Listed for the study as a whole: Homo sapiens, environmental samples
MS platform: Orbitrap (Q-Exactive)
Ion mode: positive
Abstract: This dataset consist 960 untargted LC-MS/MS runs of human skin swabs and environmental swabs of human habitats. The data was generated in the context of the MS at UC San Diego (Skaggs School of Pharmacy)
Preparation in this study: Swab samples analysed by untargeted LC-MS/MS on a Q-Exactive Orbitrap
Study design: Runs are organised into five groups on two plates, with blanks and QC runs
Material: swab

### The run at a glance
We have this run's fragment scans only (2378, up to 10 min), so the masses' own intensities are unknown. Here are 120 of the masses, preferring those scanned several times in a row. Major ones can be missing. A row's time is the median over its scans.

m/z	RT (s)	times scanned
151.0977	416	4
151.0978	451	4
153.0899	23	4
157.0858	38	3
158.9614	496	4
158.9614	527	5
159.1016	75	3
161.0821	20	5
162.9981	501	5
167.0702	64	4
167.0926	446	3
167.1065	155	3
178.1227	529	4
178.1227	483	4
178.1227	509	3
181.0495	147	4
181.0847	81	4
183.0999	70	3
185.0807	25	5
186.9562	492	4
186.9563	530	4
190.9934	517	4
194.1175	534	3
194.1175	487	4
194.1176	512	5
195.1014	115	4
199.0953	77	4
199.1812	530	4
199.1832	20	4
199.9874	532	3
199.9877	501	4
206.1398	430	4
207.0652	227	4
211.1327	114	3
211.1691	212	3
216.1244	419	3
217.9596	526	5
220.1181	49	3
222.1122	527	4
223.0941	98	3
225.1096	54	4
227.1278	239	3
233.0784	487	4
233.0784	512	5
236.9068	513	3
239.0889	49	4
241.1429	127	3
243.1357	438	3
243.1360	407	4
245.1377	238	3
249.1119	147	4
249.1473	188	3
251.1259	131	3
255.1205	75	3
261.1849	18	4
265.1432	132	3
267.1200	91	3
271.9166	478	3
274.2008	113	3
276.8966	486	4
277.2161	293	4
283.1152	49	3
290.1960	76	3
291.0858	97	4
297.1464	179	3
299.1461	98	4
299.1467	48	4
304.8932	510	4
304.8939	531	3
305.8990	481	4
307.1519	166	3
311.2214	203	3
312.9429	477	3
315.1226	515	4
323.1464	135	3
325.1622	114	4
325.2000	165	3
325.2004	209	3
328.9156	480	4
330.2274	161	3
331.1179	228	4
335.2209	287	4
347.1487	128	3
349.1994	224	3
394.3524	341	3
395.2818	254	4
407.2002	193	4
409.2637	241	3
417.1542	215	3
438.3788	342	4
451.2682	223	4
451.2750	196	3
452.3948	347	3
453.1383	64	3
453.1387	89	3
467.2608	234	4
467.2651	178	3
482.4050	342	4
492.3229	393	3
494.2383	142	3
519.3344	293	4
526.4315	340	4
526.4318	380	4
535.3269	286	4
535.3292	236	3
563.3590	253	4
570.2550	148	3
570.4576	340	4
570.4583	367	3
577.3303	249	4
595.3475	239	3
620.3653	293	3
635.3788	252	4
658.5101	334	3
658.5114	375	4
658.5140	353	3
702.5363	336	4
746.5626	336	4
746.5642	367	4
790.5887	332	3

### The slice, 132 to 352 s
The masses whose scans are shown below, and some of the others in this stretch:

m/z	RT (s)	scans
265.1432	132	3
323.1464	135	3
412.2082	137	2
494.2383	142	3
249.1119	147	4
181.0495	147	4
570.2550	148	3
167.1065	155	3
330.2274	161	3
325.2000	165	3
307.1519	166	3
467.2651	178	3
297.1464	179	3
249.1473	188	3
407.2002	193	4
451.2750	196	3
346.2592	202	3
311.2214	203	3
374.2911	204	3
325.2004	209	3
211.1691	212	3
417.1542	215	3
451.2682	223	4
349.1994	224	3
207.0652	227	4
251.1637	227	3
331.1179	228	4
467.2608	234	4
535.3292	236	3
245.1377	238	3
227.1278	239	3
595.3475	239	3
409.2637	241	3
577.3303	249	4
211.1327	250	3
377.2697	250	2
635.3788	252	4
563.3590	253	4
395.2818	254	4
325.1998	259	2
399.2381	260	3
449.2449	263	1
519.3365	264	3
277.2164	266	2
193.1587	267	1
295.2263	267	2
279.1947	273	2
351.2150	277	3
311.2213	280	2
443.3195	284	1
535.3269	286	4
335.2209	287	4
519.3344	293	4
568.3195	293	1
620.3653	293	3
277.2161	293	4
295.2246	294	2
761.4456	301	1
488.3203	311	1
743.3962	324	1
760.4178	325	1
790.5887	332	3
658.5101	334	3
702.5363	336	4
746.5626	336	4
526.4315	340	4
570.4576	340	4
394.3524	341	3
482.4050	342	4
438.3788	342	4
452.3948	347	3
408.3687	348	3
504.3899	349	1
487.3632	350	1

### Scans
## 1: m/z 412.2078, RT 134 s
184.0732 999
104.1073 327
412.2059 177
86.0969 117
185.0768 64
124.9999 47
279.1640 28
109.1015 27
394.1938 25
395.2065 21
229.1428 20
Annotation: Tentatively the lipid LPC 9:1;O (C17H34NO8P, [M+H]+).
Peaks: 86.0969: C5H12N+ | 104.1073: C5H14NO+ | 124.9999: C2H6O4P+ | 184.0732: C5H15NO4P+ | 412.2059: C17H35NO8P+ precursor

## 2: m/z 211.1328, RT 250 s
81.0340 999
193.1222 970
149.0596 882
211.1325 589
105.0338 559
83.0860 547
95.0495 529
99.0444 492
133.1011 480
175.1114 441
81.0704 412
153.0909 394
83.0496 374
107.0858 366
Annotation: Ion formula C12H19O3+; adduct and structure open.
Peaks: 81.0340: C5H5O+ | 81.0704: C6H9+ | 83.0496: C5H7O+ | 83.0860: C6H11+ | 95.0495: C6H7O+ | 99.0444: C5H7O2+ | 105.0338: C7H5O+ | 107.0858: C8H11+ | 133.1011: C10H13+ loss of C2H6O3 | 149.0596: C9H9O2+ | 175.1114: C12H15O+ loss of 2 H2O | 193.1222: C12H17O2+ loss of H2O | 211.1325: C12H19O3+ precursor

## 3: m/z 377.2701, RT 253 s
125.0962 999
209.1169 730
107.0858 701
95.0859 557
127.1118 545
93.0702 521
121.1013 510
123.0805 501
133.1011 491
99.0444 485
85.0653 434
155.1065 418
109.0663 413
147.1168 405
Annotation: Formula only (level 4): ion C23H37O4+; adduct uncertain.
Peaks: 85.0653: C5H9O+ | 93.0702: C7H9+ | 95.0859: C7H11+ | 99.0444: C5H7O2+ | 107.0858: C8H11+ | 127.1118: C8H15O+ | 133.1011: C10H13+ | 147.1168: C11H15+ | 155.1065: C9H15O2+ | 209.1169: C12H17O3+

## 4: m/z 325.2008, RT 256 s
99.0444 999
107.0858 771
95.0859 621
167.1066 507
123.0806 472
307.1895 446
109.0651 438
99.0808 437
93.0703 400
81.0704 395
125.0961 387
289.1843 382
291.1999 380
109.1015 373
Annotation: Ion C18H29O5+, likely [M+H]+ of C18H28O5; structure open.
Structure candidates for C18H28O5 [M+H]+, most likely first: Hymeglusin, CC(=CC(=O)O)C=C(C)CC(C)CCCCC1OC(=O)C1CO, p=0.09 | CC12CC3OCCCC3OC1CC1OC3CCCOC3CC1O2, p=0.05 | other, p=0.86
Peaks: 81.0704: C6H9+ | 93.0703: C7H9+ | 95.0859: C7H11+ | 99.0444: C5H7O2+ | 99.0808: C6H11O+ | 107.0858: C8H11+ | 109.0651: C7H9O+ | 109.1015: C8H13+ | 167.1066: C10H15O2+ | 307.1895: C18H27O4+ loss of H2O

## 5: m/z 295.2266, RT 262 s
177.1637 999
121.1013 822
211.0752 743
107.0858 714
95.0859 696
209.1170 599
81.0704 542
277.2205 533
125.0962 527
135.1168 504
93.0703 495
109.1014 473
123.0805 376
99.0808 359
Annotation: Ion C18H31O3+, likely [M+H]+ of C18H30O3; structure open.
Peaks: 81.0704: C6H9+ | 93.0703: C7H9+ | 95.0859: C7H11+ | 99.0808: C6H11O+ | 107.0858: C8H11+ | 109.1014: C8H13+ | 135.1168: C10H15+ | 177.1637: C13H21+ | 209.1170: C12H17O3+ loss of C6H14

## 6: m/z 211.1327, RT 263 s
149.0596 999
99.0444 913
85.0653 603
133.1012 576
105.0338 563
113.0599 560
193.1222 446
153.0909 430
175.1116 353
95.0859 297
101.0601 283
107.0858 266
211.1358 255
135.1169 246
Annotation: Ion formula C12H19O3+; adduct and structure open.
Peaks: 85.0653: C5H9O+ | 95.0859: C7H11+ | 99.0444: C5H7O2+ | 101.0601: C5H9O2+ | 105.0338: C7H5O+ | 107.0858: C8H11+ | 113.0599: C6H9O2+ loss of C6H10O | 133.1012: C10H13+ loss of C2H6O3 | 135.1169: C10H15+ loss of C2H4O3 | 149.0596: C9H9O2+ | 175.1116: C12H15O+ loss of 2 H2O | 193.1222: C12H17O2+ loss of H2O

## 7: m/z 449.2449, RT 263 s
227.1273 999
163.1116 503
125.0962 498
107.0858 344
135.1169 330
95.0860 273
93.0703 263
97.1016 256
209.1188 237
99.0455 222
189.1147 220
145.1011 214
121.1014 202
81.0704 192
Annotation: Low-mass fragments fit 145.1011 C11H13+, 135.1169 C10H15+, 107.0858 C8H11+, 97.1016 C7H13+, 95.0860 C7H11+, 93.0703 C7H9+, 81.0704 C6H9+. Formula candidates: C27H33N2O4+ 0.09. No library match.

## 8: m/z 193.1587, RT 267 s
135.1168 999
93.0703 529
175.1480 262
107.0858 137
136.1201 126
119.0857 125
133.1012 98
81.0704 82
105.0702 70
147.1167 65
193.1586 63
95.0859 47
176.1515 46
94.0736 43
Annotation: Ion formula C13H21O+; adduct and structure open.
Peaks: 81.0704: C6H9+ | 93.0703: C7H9+ | 95.0859: C7H11+ loss of C6H10O | 105.0702: C8H9+ loss of C5H12O | 107.0858: C8H11+ loss of C5H10O | 119.0857: C9H11+ loss of C4H10O | 133.1012: C10H13+ loss of C3H8O | 135.1168: C10H15+ loss of C3H6O | 147.1167: C11H15+ loss of C2H6O | 175.1480: C13H19+ loss of H2O | 193.1586: C13H21O+ precursor

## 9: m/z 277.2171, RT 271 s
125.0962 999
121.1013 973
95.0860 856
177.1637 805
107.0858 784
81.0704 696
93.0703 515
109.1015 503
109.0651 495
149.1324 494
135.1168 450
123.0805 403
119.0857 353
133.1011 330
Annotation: Appears at about the same time as scan 5, and the two masses fit one molecule, C18H30O3, as [M+H]+ there and [M+H-H2O]+ here. That would make the ion C18H29O2+.
Peaks: 81.0704: C6H9+ | 93.0703: C7H9+ | 95.0860: C7H11+ | 107.0858: C8H11+ | 109.0651: C7H9O+ | 109.1015: C8H13+ | 119.0857: C9H11+ | 133.1011: C10H13+ | 135.1168: C10H15+ | 149.1324: C11H17+ | 177.1637: C13H21+

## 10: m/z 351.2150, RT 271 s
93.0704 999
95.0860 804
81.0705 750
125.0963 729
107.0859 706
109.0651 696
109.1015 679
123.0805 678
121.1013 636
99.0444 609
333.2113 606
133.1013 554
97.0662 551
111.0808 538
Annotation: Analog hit: FA 18:3;O2 | [M+H-H2O]+ | delta +58.0055 | +C2H2O2. That gives C20H31O5+. The scaffold is a hypothesis.
Peaks: 81.0705: C6H9+ | 93.0704: C7H9+ | 95.0860: C7H11+ | 107.0859: C8H11+ | 109.0651: C7H9O+ | 109.1015: C8H13+ | 111.0808: C7H11O+ | 133.1013: C10H13+

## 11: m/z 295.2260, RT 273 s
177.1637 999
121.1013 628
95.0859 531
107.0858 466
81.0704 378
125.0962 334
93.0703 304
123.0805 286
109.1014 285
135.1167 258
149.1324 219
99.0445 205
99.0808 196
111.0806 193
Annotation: Ion C18H31O3+, likely [M+H]+ of C18H30O3; structure open.
Peaks: 81.0704: C6H9+ | 93.0703: C7H9+ | 95.0859: C7H11+ | 99.0445: C5H7O2+ | 99.0808: C6H11O+ | 107.0858: C8H11+ | 109.1014: C8H13+ | 111.0806: C7H11O+ | 135.1167: C10H15+ | 149.1324: C11H17+ | 177.1637: C13H21+

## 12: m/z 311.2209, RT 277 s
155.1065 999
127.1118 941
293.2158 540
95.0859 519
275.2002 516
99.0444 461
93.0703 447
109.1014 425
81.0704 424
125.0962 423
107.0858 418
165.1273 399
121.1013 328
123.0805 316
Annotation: Ion formula C18H31O4+; adduct and structure open.
Peaks: 81.0704: C6H9+ | 93.0703: C7H9+ | 95.0859: C7H11+ | 99.0444: C5H7O2+ | 107.0858: C8H11+ | 109.1014: C8H13+ | 127.1118: C8H15O+ | 155.1065: C9H15O2+ | 165.1273: C11H17O+ | 275.2002: C18H27O2+ loss of 2 H2O

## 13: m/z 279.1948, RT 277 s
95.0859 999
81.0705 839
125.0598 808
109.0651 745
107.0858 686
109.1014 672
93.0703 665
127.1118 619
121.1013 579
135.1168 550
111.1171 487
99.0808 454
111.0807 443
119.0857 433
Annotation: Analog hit: b-Caryophyllene oxide | C=C1CCC2OC2(C)CCC2C1CC2(C)C | [M+H]+ | delta +58.0055 | +C2H2O2. Ion C17H27O3+, neutral C17H26O3. The formula is firmer than the structure.
Peaks: 81.0705: C6H9+ | 93.0703: C7H9+ | 95.0859: C7H11+ | 107.0858: C8H11+ | 109.0651: C7H9O+ | 109.1014: C8H13+ | 111.0807: C7H11O+ | 111.1171: C8H15+ | 119.0857: C9H11+ | 125.0598: C7H9O2+ | 135.1168: C10H15+

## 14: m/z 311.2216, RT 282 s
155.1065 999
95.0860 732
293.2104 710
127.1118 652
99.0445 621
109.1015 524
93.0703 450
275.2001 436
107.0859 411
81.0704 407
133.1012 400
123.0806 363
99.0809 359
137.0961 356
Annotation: Ion formula C18H31O4+; adduct and structure open.
Peaks: 81.0704: C6H9+ | 93.0703: C7H9+ | 95.0860: C7H11+ | 99.0445: C5H7O2+ | 99.0809: C6H11O+ | 107.0859: C8H11+ | 109.1015: C8H13+ | 127.1118: C8H15O+ | 133.1012: C10H13+ | 137.0961: C9H13O+ | 155.1065: C9H15O2+ | 275.2001: C18H27O2+ loss of 2 H2O | 293.2104: C18H29O3+ loss of H2O

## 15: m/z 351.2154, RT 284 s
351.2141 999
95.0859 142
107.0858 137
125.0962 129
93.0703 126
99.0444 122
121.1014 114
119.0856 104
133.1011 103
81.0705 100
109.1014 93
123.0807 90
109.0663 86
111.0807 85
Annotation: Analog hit: FA 18:3;O2 | [M+H-H2O]+ | delta +58.0055 | +C2H2O2. That gives C20H31O5+. The scaffold is a hypothesis.
Peaks: 81.0705: C6H9+ | 93.0703: C7H9+ | 95.0859: C7H11+ | 107.0858: C8H11+ | 109.1014: C8H13+ | 111.0807: C7H11O+ | 119.0856: C9H11+ | 133.1011: C10H13+ | 351.2141: C20H31O5+ precursor

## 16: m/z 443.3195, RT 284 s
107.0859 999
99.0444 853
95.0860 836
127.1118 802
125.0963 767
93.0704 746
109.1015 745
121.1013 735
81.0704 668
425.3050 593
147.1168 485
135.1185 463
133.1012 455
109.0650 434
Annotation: Low-mass fragments fit 147.1168 C11H15+, 133.1012 C10H13+, 109.1015 C8H13+, 109.0650 C7H9O+, 107.0859 C8H11+, 99.0444 C5H7O2+, 95.0860 C7H11+, 93.0704 C7H9+, 81.0704 C6H9+. Formula: undetermined. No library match.

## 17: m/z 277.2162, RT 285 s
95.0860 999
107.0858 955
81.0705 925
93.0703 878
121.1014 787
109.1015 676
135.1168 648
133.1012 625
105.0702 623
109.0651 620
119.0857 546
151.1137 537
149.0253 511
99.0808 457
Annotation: Level 3: C18H30O3 | [M+H-H2O]+ | FA 18:3;O or isomer. Class: fatty acid.
Peaks: 81.0705: C6H9+ | 93.0703: C7H9+ | 95.0860: C7H11+ | 99.0808: C6H11O+ | 105.0702: C8H9+ | 107.0858: C8H11+ | 109.0651: C7H9O+ | 109.1015: C8H13+ | 119.0857: C9H11+ | 133.1012: C10H13+ | 135.1168: C10H15+

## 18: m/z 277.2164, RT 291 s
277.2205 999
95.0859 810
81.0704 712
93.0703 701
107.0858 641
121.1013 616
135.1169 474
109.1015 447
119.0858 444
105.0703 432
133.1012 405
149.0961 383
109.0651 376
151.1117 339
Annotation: Tentative: FA 18:3;O (C18H30O3, [M+H-H2O]+). Belongs to fatty acid.
Peaks: 81.0704: C6H9+ | 93.0703: C7H9+ | 95.0859: C7H11+ | 105.0703: C8H9+ | 107.0858: C8H11+ | 109.0651: C7H9O+ | 109.1015: C8H13+ | 119.0858: C9H11+ | 133.1012: C10H13+ | 135.1169: C10H15+ | 151.1117: C10H15O+

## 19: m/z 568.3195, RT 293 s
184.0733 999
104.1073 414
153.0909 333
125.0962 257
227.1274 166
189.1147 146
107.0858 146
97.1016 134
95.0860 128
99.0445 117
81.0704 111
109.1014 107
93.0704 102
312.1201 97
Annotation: Low-mass fragments fit 109.1014 C8H13+, 107.0858 C8H11+, 104.1073 C5H14NO+, 99.0445 C5H7O2+, 97.1016 C7H13+, 95.0860 C7H11+, 93.0704 C7H9+, 81.0704 C6H9+. Possible markers: 104.1073 (choline). Formula: undetermined. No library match.

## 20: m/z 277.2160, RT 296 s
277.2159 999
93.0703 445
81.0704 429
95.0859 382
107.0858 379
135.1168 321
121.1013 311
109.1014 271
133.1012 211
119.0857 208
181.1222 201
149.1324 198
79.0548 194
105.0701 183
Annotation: Ion formula C18H29O2+; adduct and structure open.
Peaks: 79.0548: C6H7+ | 81.0704: C6H9+ | 93.0703: C7H9+ | 95.0859: C7H11+ | 105.0701: C8H9+ | 107.0858: C8H11+ | 109.1014: C8H13+ | 119.0857: C9H11+ | 133.1012: C10H13+ | 135.1168: C10H15+ | 149.1324: C11H17+ | 181.1222: C11H17O2+ loss of C7H12 | 277.2159: C18H29O2+ precursor

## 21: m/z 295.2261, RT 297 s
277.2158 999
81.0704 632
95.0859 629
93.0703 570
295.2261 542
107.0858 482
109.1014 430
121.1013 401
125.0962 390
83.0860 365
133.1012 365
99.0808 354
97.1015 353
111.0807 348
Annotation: Ion formula C18H31O3+; adduct and structure open.
Peaks: 81.0704: C6H9+ | 83.0860: C6H11+ | 93.0703: C7H9+ | 95.0859: C7H11+ | 97.1015: C7H13+ | 99.0808: C6H11O+ | 107.0858: C8H11+ | 109.1014: C8H13+ | 111.0807: C7H11O+ | 133.1012: C10H13+ | 277.2158: C18H29O2+ loss of H2O | 295.2261: C18H31O3+ precursor

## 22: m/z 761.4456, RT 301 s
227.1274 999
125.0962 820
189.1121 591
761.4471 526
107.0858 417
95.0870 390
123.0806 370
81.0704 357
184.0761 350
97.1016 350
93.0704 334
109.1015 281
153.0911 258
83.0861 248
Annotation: Low-mass fragments fit 109.1015 C8H13+, 107.0858 C8H11+, 97.1016 C7H13+, 93.0704 C7H9+, 83.0861 C6H11+, 81.0704 C6H9+. Formula: undetermined. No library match.

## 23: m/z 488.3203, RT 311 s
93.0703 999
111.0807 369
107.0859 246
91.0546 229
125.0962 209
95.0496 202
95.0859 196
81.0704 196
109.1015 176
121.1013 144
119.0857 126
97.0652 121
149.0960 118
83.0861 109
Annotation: Formula candidates: C25H46NO8+ 0.66. If C25H46NO8+: fragment formulas: 119.0857 C9H11+, 111.0807 C7H11O+, 109.1015 C8H13+, 107.0859 C8H11+, 97.0652 C6H9O+, 95.0859 C7H11+, 95.0496 C6H7O+, 93.0703 C7H9+, 91.0546 C7H7+, 83.0861 C6H11+, 81.0704 C6H9+. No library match. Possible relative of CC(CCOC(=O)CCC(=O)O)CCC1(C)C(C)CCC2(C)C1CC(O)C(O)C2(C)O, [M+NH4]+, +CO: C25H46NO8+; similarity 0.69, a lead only.

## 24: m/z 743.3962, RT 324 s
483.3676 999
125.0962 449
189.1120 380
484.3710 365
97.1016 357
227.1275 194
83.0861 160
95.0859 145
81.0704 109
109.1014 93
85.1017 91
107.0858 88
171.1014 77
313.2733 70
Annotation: Tentatively the lipid PI 25:1;O2 (C34H63O15P, [M+H]+).
Peaks: 81.0704: C6H9+ | 83.0861: C6H11+ | 85.1017: C6H13+ | 95.0859: C7H11+ | 97.1016: C7H13+ | 107.0858: C8H11+ | 109.1014: C8H13+ | 171.1014: C9H15O3+ | 189.1120: C9H17O4+ | 227.1275: C12H19O4+ | 313.2733: C19H37O3+ | 483.3676: C28H51O6+

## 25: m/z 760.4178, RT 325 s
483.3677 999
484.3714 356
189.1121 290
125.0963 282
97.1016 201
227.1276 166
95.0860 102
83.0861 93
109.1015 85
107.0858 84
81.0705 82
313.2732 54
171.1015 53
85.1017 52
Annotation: Low-mass fragments fit 109.1015 C8H13+, 107.0858 C8H11+, 97.1016 C7H13+, 95.0860 C7H11+, 85.1017 C6H13+, 83.0861 C6H11+, 81.0705 C6H9+. Formula: undetermined. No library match.

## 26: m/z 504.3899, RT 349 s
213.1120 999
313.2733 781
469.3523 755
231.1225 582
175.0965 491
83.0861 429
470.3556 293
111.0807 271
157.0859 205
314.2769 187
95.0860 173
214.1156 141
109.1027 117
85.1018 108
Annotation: Tentative composition C27H54NO7+.
Peaks: 83.0861: C6H11+ | 85.1018: C6H13+ | 95.0860: C7H11+ | 111.0807: C7H11O+ | 157.0859: C8H13O3+ | 175.0965: C8H15O4+ | 213.1120: C11H17O4+ | 231.1225: C11H19O5+ | 313.2733: C19H37O3+ | 469.3523: C27H49O6+ loss of H2O + NH3

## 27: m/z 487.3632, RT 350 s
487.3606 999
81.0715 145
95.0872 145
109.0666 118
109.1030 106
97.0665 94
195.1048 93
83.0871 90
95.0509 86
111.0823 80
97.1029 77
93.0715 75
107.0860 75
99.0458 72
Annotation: Tentative composition C27H51O7+. This ion alone may not settle the call.

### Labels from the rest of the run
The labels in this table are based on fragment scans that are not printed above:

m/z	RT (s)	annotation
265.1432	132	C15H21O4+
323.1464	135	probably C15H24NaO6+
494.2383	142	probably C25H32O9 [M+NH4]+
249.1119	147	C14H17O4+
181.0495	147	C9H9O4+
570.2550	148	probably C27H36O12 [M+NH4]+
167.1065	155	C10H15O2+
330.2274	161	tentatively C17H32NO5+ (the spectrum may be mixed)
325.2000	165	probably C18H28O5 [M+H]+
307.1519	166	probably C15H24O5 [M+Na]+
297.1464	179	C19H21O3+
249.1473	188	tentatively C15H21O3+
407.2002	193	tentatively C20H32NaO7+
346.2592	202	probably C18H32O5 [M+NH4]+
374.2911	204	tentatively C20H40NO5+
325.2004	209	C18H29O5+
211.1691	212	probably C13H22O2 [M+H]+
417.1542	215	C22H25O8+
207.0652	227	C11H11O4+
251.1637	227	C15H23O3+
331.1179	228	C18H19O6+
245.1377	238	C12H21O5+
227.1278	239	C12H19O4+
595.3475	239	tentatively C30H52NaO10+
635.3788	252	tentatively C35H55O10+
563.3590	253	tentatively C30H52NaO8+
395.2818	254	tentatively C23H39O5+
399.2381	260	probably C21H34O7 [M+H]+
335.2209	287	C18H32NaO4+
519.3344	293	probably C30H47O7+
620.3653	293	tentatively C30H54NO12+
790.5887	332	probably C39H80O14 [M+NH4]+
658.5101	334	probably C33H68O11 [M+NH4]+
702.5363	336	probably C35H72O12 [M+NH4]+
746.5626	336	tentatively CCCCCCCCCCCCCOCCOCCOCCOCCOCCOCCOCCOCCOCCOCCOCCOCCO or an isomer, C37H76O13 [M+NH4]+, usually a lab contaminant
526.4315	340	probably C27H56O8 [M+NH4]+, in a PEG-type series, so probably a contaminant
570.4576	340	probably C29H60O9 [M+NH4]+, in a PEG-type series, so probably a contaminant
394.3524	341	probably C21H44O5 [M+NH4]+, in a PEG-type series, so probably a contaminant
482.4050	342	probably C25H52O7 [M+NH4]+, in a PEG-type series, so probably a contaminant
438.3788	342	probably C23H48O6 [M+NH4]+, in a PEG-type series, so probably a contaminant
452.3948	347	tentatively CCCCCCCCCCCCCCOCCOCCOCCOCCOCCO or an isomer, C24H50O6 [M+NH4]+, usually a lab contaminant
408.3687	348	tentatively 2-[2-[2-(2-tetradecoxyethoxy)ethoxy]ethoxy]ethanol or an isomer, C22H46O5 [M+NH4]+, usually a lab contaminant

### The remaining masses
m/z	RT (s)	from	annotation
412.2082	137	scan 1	tentatively LPC 9:1;O, C17H34NO8P [M+H]+
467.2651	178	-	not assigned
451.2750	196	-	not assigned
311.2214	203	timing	probably [M+H-H2O]+ of the molecule that gives 346.2592 (C18H32O5)
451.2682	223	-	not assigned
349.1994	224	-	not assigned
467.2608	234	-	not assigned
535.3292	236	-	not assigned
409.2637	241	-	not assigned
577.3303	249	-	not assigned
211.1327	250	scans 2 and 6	C12H19O3+
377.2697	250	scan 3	C23H37O4+
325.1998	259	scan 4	probably C18H28O5 [M+H]+
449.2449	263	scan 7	not assigned
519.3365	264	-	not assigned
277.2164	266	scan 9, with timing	probably [M+H-H2O]+ of the molecule that gives 295.2263 (C18H30O3)
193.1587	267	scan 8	C13H21O+
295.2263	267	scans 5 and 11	probably C18H30O3 [M+H]+
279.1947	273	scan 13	probably C17H26O3 [M+H]+
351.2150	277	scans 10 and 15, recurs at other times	C20H31O5+ (perhaps background, or a peak's tail)
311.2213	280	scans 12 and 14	C18H31O4+
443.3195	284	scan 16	not assigned
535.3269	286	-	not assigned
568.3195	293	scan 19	not assigned
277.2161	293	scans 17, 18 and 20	tentatively FA 18:3;O or an isomer, C18H30O3 [M+H-H2O]+
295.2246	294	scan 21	C18H31O3+
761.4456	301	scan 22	not assigned
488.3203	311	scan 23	not assigned
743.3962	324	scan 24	tentatively PI 25:1;O2, C34H63O15P [M+H]+
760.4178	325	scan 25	not assigned
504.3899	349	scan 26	tentatively C27H54NO7+
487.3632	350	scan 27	tentatively C27H51O7+

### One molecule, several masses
- At 202 s, 2 masses probably come from one molecule, C18H32O5: 346.2592 [M+NH4]+ and 311.2214 [M+H-H2O]+.
- At 267 s, 2 masses probably come from one molecule, C18H30O3: 295.2263 [M+H]+ and 277.2164 [M+H-H2O]+.